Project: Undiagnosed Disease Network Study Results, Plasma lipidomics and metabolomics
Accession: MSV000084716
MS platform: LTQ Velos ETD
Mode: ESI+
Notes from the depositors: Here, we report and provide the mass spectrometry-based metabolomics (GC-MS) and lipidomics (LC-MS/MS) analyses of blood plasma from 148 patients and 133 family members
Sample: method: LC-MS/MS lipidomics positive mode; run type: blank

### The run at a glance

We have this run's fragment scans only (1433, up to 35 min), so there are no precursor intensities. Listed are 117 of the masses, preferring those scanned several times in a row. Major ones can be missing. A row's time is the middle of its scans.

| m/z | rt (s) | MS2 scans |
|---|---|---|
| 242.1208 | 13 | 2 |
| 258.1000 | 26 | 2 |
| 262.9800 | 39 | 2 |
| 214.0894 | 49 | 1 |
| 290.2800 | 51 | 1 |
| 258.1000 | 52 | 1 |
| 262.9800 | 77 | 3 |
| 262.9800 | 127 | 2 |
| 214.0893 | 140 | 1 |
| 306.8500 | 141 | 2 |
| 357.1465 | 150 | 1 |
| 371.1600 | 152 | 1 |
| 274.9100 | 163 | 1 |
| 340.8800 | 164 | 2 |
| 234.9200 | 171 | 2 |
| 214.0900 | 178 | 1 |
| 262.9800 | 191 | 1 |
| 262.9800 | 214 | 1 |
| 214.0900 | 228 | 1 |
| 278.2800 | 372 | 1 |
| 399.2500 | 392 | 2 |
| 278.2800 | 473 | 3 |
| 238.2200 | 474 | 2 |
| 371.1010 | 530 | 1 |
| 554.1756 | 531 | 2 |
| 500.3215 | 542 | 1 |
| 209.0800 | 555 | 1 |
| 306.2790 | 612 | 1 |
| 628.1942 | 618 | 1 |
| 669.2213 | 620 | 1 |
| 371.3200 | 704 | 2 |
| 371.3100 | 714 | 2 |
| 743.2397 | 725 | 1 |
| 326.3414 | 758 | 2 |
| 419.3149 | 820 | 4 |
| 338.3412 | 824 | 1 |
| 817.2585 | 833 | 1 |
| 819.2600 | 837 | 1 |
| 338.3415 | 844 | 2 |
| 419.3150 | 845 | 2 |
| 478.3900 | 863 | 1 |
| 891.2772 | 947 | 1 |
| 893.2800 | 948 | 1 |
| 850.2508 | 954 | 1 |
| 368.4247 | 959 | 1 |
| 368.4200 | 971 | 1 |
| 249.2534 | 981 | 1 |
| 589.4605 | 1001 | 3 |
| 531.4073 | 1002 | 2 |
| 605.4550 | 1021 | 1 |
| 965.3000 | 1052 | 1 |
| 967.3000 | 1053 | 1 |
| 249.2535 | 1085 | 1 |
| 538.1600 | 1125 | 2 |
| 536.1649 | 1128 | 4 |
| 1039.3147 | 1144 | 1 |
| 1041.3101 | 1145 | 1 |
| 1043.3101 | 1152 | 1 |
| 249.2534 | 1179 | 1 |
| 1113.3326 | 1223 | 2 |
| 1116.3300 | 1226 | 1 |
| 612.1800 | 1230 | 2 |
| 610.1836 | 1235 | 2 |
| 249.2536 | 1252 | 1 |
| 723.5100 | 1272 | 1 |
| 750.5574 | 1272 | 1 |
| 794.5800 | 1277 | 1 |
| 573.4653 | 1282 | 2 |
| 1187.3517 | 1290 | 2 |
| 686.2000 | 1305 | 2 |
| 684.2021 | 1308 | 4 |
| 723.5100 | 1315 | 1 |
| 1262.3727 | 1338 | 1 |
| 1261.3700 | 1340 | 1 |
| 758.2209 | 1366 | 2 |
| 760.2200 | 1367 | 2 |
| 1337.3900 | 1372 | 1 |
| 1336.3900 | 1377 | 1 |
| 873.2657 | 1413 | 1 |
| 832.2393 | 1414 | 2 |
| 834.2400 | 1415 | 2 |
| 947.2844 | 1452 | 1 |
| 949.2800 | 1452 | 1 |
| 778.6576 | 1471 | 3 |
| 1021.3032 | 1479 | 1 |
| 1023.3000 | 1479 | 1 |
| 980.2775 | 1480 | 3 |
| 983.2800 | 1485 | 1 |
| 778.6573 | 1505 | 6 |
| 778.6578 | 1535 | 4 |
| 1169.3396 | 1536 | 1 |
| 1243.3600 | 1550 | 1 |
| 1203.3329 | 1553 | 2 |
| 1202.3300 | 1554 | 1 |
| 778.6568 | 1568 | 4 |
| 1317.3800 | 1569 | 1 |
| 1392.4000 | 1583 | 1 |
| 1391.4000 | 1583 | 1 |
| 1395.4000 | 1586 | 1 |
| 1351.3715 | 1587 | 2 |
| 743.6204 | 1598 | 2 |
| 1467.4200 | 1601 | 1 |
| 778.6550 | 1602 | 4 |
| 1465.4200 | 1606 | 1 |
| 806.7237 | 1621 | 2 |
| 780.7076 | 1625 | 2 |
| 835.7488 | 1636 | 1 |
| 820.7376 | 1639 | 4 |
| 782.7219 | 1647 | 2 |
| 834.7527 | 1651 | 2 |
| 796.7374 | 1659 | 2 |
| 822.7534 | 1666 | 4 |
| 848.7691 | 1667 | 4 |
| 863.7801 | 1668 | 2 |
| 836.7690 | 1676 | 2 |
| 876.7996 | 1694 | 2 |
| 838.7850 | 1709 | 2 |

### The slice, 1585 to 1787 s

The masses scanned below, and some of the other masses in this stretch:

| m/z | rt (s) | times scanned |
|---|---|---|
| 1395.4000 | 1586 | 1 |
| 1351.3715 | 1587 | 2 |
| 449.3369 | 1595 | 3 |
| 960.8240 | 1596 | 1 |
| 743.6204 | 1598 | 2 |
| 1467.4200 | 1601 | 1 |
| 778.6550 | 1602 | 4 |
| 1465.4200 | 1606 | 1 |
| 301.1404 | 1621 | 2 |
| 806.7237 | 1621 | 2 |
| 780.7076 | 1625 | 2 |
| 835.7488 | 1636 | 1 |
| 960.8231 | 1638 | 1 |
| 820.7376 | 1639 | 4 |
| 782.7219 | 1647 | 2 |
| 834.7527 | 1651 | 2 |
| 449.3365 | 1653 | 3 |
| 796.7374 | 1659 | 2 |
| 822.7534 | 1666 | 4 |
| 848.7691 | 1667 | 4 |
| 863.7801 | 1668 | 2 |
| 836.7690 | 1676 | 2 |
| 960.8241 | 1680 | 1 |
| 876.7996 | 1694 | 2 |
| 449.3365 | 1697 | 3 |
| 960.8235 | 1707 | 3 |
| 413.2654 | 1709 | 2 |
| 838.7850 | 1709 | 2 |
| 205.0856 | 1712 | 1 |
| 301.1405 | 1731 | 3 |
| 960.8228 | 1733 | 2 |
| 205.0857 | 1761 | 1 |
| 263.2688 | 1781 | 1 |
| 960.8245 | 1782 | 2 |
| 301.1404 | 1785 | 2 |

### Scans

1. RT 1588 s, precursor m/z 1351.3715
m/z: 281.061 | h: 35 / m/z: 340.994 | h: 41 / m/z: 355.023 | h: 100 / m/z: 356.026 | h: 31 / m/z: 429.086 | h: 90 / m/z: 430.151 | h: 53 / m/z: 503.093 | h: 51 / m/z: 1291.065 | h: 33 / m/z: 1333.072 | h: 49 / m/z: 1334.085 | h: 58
Reads as siloxane background ion. A better scan would help confirm this.

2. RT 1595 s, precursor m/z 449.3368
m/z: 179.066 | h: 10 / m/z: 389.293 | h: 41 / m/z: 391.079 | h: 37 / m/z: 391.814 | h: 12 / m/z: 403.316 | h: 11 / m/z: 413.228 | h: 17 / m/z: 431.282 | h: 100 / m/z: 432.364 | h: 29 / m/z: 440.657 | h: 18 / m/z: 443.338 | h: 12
Tentative composition C26H45N2O4+. A better scan would help confirm this. Some main peaks are unassigned, so the spectrum may be mixed.

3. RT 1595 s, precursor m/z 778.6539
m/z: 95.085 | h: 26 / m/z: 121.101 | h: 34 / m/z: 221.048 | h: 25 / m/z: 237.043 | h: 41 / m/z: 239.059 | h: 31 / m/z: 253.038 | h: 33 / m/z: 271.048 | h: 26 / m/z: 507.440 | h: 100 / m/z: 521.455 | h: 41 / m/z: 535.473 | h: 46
Low-mass fragments fit 121.101 C9H13+, 95.085 C7H11+. No confident formula. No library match.

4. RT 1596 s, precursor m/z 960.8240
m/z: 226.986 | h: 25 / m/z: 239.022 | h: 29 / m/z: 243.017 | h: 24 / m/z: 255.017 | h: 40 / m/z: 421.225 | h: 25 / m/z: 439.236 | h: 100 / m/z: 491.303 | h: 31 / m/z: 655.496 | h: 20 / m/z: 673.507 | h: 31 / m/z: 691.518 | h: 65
No confident formula. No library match.

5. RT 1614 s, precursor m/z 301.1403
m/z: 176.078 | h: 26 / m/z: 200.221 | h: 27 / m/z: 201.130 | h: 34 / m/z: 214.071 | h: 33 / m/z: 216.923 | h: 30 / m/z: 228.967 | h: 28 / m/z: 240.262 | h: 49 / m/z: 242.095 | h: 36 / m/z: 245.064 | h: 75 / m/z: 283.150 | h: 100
Composition C16H22NaO4+; not identified further. Another ion of the same compound would help confirm this. Some main peaks are unassigned, so the spectrum may be mixed.

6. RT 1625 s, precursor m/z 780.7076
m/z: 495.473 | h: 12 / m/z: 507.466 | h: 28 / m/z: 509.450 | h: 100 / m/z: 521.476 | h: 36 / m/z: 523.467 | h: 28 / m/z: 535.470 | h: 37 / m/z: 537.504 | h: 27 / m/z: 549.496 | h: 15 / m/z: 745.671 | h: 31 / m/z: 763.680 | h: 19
Composition C48H94NO6+; not identified further.

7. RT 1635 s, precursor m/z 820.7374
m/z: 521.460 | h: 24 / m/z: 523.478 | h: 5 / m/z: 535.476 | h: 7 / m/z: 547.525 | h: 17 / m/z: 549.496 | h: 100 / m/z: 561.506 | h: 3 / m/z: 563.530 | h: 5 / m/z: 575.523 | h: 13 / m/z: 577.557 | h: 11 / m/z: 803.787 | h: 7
Composition C51H98NO6+; not identified further. A better scan would help confirm this.

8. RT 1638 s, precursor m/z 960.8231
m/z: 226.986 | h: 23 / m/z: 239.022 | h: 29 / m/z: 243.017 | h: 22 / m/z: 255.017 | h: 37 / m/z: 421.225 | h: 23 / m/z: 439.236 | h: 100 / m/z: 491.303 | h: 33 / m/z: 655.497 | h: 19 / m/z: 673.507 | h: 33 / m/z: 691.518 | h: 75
No confident formula. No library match.

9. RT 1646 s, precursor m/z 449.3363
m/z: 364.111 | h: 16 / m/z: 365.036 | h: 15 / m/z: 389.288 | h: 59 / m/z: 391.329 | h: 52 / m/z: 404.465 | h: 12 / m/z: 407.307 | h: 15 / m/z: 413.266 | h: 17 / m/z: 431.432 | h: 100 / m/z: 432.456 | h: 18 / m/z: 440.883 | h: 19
Tentative composition C26H45N2O4+. A better scan would help confirm this. Some main peaks are unassigned, so the spectrum may be mixed.

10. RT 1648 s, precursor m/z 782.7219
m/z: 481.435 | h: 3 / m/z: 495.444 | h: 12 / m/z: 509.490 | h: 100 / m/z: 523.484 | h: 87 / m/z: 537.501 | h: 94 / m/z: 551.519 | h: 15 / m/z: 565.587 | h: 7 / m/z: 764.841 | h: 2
Tentative composition C48H96NO6+. A better scan would help confirm this.

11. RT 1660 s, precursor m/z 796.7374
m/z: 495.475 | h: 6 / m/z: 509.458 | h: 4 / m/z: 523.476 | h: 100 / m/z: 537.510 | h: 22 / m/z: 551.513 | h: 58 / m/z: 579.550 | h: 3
Tentative composition C49H98NO6+. A better scan would help confirm this.

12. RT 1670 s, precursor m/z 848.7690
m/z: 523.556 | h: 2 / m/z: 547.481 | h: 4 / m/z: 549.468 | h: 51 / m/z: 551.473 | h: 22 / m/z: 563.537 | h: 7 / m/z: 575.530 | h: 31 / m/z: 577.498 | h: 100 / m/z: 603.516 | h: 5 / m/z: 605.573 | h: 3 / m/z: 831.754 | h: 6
Tentative composition C53H102NO6+. Some main peaks are unassigned, so the spectrum may be mixed.

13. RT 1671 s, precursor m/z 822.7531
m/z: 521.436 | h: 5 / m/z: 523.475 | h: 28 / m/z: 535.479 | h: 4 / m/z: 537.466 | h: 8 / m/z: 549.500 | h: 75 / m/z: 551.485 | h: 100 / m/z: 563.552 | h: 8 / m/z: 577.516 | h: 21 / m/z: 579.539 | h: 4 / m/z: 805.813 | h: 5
Composition C51H100NO6+; not identified further. A better scan would help confirm this.

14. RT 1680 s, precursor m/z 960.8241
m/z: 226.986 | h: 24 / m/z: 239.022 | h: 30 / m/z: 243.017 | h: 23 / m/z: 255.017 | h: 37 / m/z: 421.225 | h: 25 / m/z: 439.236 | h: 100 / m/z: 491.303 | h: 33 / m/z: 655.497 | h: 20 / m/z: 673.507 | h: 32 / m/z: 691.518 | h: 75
No confident formula. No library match.

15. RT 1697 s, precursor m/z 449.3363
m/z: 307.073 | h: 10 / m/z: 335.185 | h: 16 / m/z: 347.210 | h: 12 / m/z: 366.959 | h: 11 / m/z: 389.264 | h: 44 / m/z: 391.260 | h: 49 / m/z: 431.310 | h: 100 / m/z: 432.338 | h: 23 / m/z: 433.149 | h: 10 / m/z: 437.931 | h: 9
Tentative composition C26H45N2O4+. A better scan would help confirm this. Some main peaks are unassigned, so the spectrum may be mixed.

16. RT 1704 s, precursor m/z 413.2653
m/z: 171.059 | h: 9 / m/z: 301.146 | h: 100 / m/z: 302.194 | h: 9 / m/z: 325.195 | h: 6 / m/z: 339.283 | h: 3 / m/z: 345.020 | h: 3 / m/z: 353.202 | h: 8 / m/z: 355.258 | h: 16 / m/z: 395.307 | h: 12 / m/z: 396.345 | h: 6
Tentative composition C24H38NaO4+. Some main peaks are unassigned, so the spectrum may be mixed.

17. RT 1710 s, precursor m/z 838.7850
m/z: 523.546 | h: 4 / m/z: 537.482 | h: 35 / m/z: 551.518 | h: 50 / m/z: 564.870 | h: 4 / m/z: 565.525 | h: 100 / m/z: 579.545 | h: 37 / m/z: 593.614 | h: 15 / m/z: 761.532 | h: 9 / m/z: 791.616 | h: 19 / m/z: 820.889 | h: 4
Composition C52H104NO6+; not identified further.

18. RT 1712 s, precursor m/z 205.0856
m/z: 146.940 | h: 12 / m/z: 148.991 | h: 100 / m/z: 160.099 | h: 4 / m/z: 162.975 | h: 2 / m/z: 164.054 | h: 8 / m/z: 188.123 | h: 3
Composition C12H13O3+; not identified further. A better scan would help confirm this. Some main peaks are unassigned, so the spectrum may be mixed.

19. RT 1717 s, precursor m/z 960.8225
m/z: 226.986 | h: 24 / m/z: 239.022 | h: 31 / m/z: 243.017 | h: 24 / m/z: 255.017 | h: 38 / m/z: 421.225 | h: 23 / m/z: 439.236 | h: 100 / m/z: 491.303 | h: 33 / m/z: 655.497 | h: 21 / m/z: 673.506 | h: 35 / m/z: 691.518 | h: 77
Tentative composition C57H111NNaO8+. Another ion of the same compound would help confirm this.

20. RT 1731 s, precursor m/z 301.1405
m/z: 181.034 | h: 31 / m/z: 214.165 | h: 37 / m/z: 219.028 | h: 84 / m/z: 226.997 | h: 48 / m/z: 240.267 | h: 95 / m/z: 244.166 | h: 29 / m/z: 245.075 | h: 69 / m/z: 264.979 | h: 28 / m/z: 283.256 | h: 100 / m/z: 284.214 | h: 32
Tentative composition C16H22NaO4+. Some main peaks are unassigned, so the spectrum may be mixed.

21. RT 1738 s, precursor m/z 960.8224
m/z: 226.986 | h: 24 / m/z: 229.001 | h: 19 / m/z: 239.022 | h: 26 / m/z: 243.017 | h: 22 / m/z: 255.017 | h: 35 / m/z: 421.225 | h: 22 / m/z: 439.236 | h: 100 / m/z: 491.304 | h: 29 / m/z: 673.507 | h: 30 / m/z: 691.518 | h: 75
Tentative composition C57H111NNaO8+. Another ion of the same compound would help confirm this.

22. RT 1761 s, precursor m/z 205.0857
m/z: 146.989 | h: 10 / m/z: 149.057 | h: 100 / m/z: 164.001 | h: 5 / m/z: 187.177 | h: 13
Tentative composition C12H13O3+. A better scan would help confirm this. Some main peaks are unassigned, so the spectrum may be mixed.

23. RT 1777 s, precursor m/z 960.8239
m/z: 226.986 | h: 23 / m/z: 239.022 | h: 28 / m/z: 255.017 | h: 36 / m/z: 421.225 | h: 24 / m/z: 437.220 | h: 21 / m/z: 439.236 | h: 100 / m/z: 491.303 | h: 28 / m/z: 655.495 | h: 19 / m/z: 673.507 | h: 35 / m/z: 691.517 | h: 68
No confident formula. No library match.

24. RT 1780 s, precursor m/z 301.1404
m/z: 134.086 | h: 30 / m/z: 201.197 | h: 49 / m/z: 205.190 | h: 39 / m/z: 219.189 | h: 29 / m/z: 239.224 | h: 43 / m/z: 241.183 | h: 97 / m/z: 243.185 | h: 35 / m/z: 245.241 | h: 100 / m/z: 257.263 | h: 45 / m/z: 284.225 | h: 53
Tentative composition C16H22NaO4+. A better scan would help confirm this. Some main peaks are unassigned, so the spectrum may be mixed.

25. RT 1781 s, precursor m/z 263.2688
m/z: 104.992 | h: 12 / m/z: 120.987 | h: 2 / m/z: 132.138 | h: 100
Tentative composition C14H35N2O2+.
Peaks: m/z 132.138 C7H18NO+ (loss of C7H17NO)

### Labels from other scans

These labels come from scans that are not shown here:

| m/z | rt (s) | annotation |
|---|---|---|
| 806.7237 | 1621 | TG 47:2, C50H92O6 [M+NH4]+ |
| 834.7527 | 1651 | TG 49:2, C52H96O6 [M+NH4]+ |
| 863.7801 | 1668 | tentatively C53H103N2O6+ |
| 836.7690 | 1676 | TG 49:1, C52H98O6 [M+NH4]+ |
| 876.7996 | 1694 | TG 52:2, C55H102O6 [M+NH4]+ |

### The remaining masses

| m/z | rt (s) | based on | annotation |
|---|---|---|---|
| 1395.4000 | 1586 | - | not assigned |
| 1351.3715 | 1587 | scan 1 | probably a siloxane background ion |
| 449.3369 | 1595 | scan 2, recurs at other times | tentatively C26H45N2O4+ (the spectrum may be mixed) (perhaps background, or a peak's tail) |
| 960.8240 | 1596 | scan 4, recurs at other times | not assigned (perhaps background, or a peak's tail) |
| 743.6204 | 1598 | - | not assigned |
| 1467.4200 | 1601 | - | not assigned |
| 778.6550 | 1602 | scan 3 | not assigned |
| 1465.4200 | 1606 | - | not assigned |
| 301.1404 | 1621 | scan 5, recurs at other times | probably C16H22NaO4+ (the spectrum may be mixed) (perhaps background, or a peak's tail) |
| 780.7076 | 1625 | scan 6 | probably C48H94NO6+ |
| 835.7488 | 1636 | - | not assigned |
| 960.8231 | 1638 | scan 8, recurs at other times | not assigned (perhaps background, or a peak's tail) |
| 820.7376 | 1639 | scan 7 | probably C51H98NO6+ |
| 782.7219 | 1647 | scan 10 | tentatively C48H96NO6+ |
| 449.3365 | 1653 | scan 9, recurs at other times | tentatively C26H45N2O4+ (the spectrum may be mixed) (perhaps background, or a peak's tail) |
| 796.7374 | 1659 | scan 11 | tentatively C49H98NO6+ |
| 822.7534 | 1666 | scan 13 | probably C51H100NO6+ |
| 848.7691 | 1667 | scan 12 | tentatively C53H102NO6+ (the spectrum may be mixed) |
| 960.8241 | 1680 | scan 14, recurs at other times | not assigned (perhaps background, or a peak's tail) |
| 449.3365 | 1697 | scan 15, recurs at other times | tentatively C26H45N2O4+ (the spectrum may be mixed) (perhaps background, or a peak's tail) |
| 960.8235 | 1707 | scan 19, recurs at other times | tentatively C57H111NNaO8+ (perhaps background, or a peak's tail) |
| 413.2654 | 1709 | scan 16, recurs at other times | tentatively C24H38NaO4+ (the spectrum may be mixed) (perhaps background, or a peak's tail) |
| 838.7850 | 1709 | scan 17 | probably C52H104NO6+ |
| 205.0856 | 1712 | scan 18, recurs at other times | probably C12H13O3+ (the spectrum may be mixed) (perhaps background, or a peak's tail) |
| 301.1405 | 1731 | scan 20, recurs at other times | tentatively C16H22NaO4+ (the spectrum may be mixed) (perhaps background, or a peak's tail) |
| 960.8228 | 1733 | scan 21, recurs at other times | tentatively C57H111NNaO8+ (perhaps background, or a peak's tail) |
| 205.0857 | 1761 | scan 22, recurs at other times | tentatively C12H13O3+ (the spectrum may be mixed) (perhaps background, or a peak's tail) |
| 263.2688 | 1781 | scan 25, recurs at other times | tentatively C14H35N2O2+ (perhaps background, or a peak's tail) |
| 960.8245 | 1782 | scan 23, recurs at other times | not assigned (perhaps background, or a peak's tail) |
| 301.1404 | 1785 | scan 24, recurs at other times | tentatively C16H22NaO4+ (the spectrum may be mixed) (perhaps background, or a peak's tail) |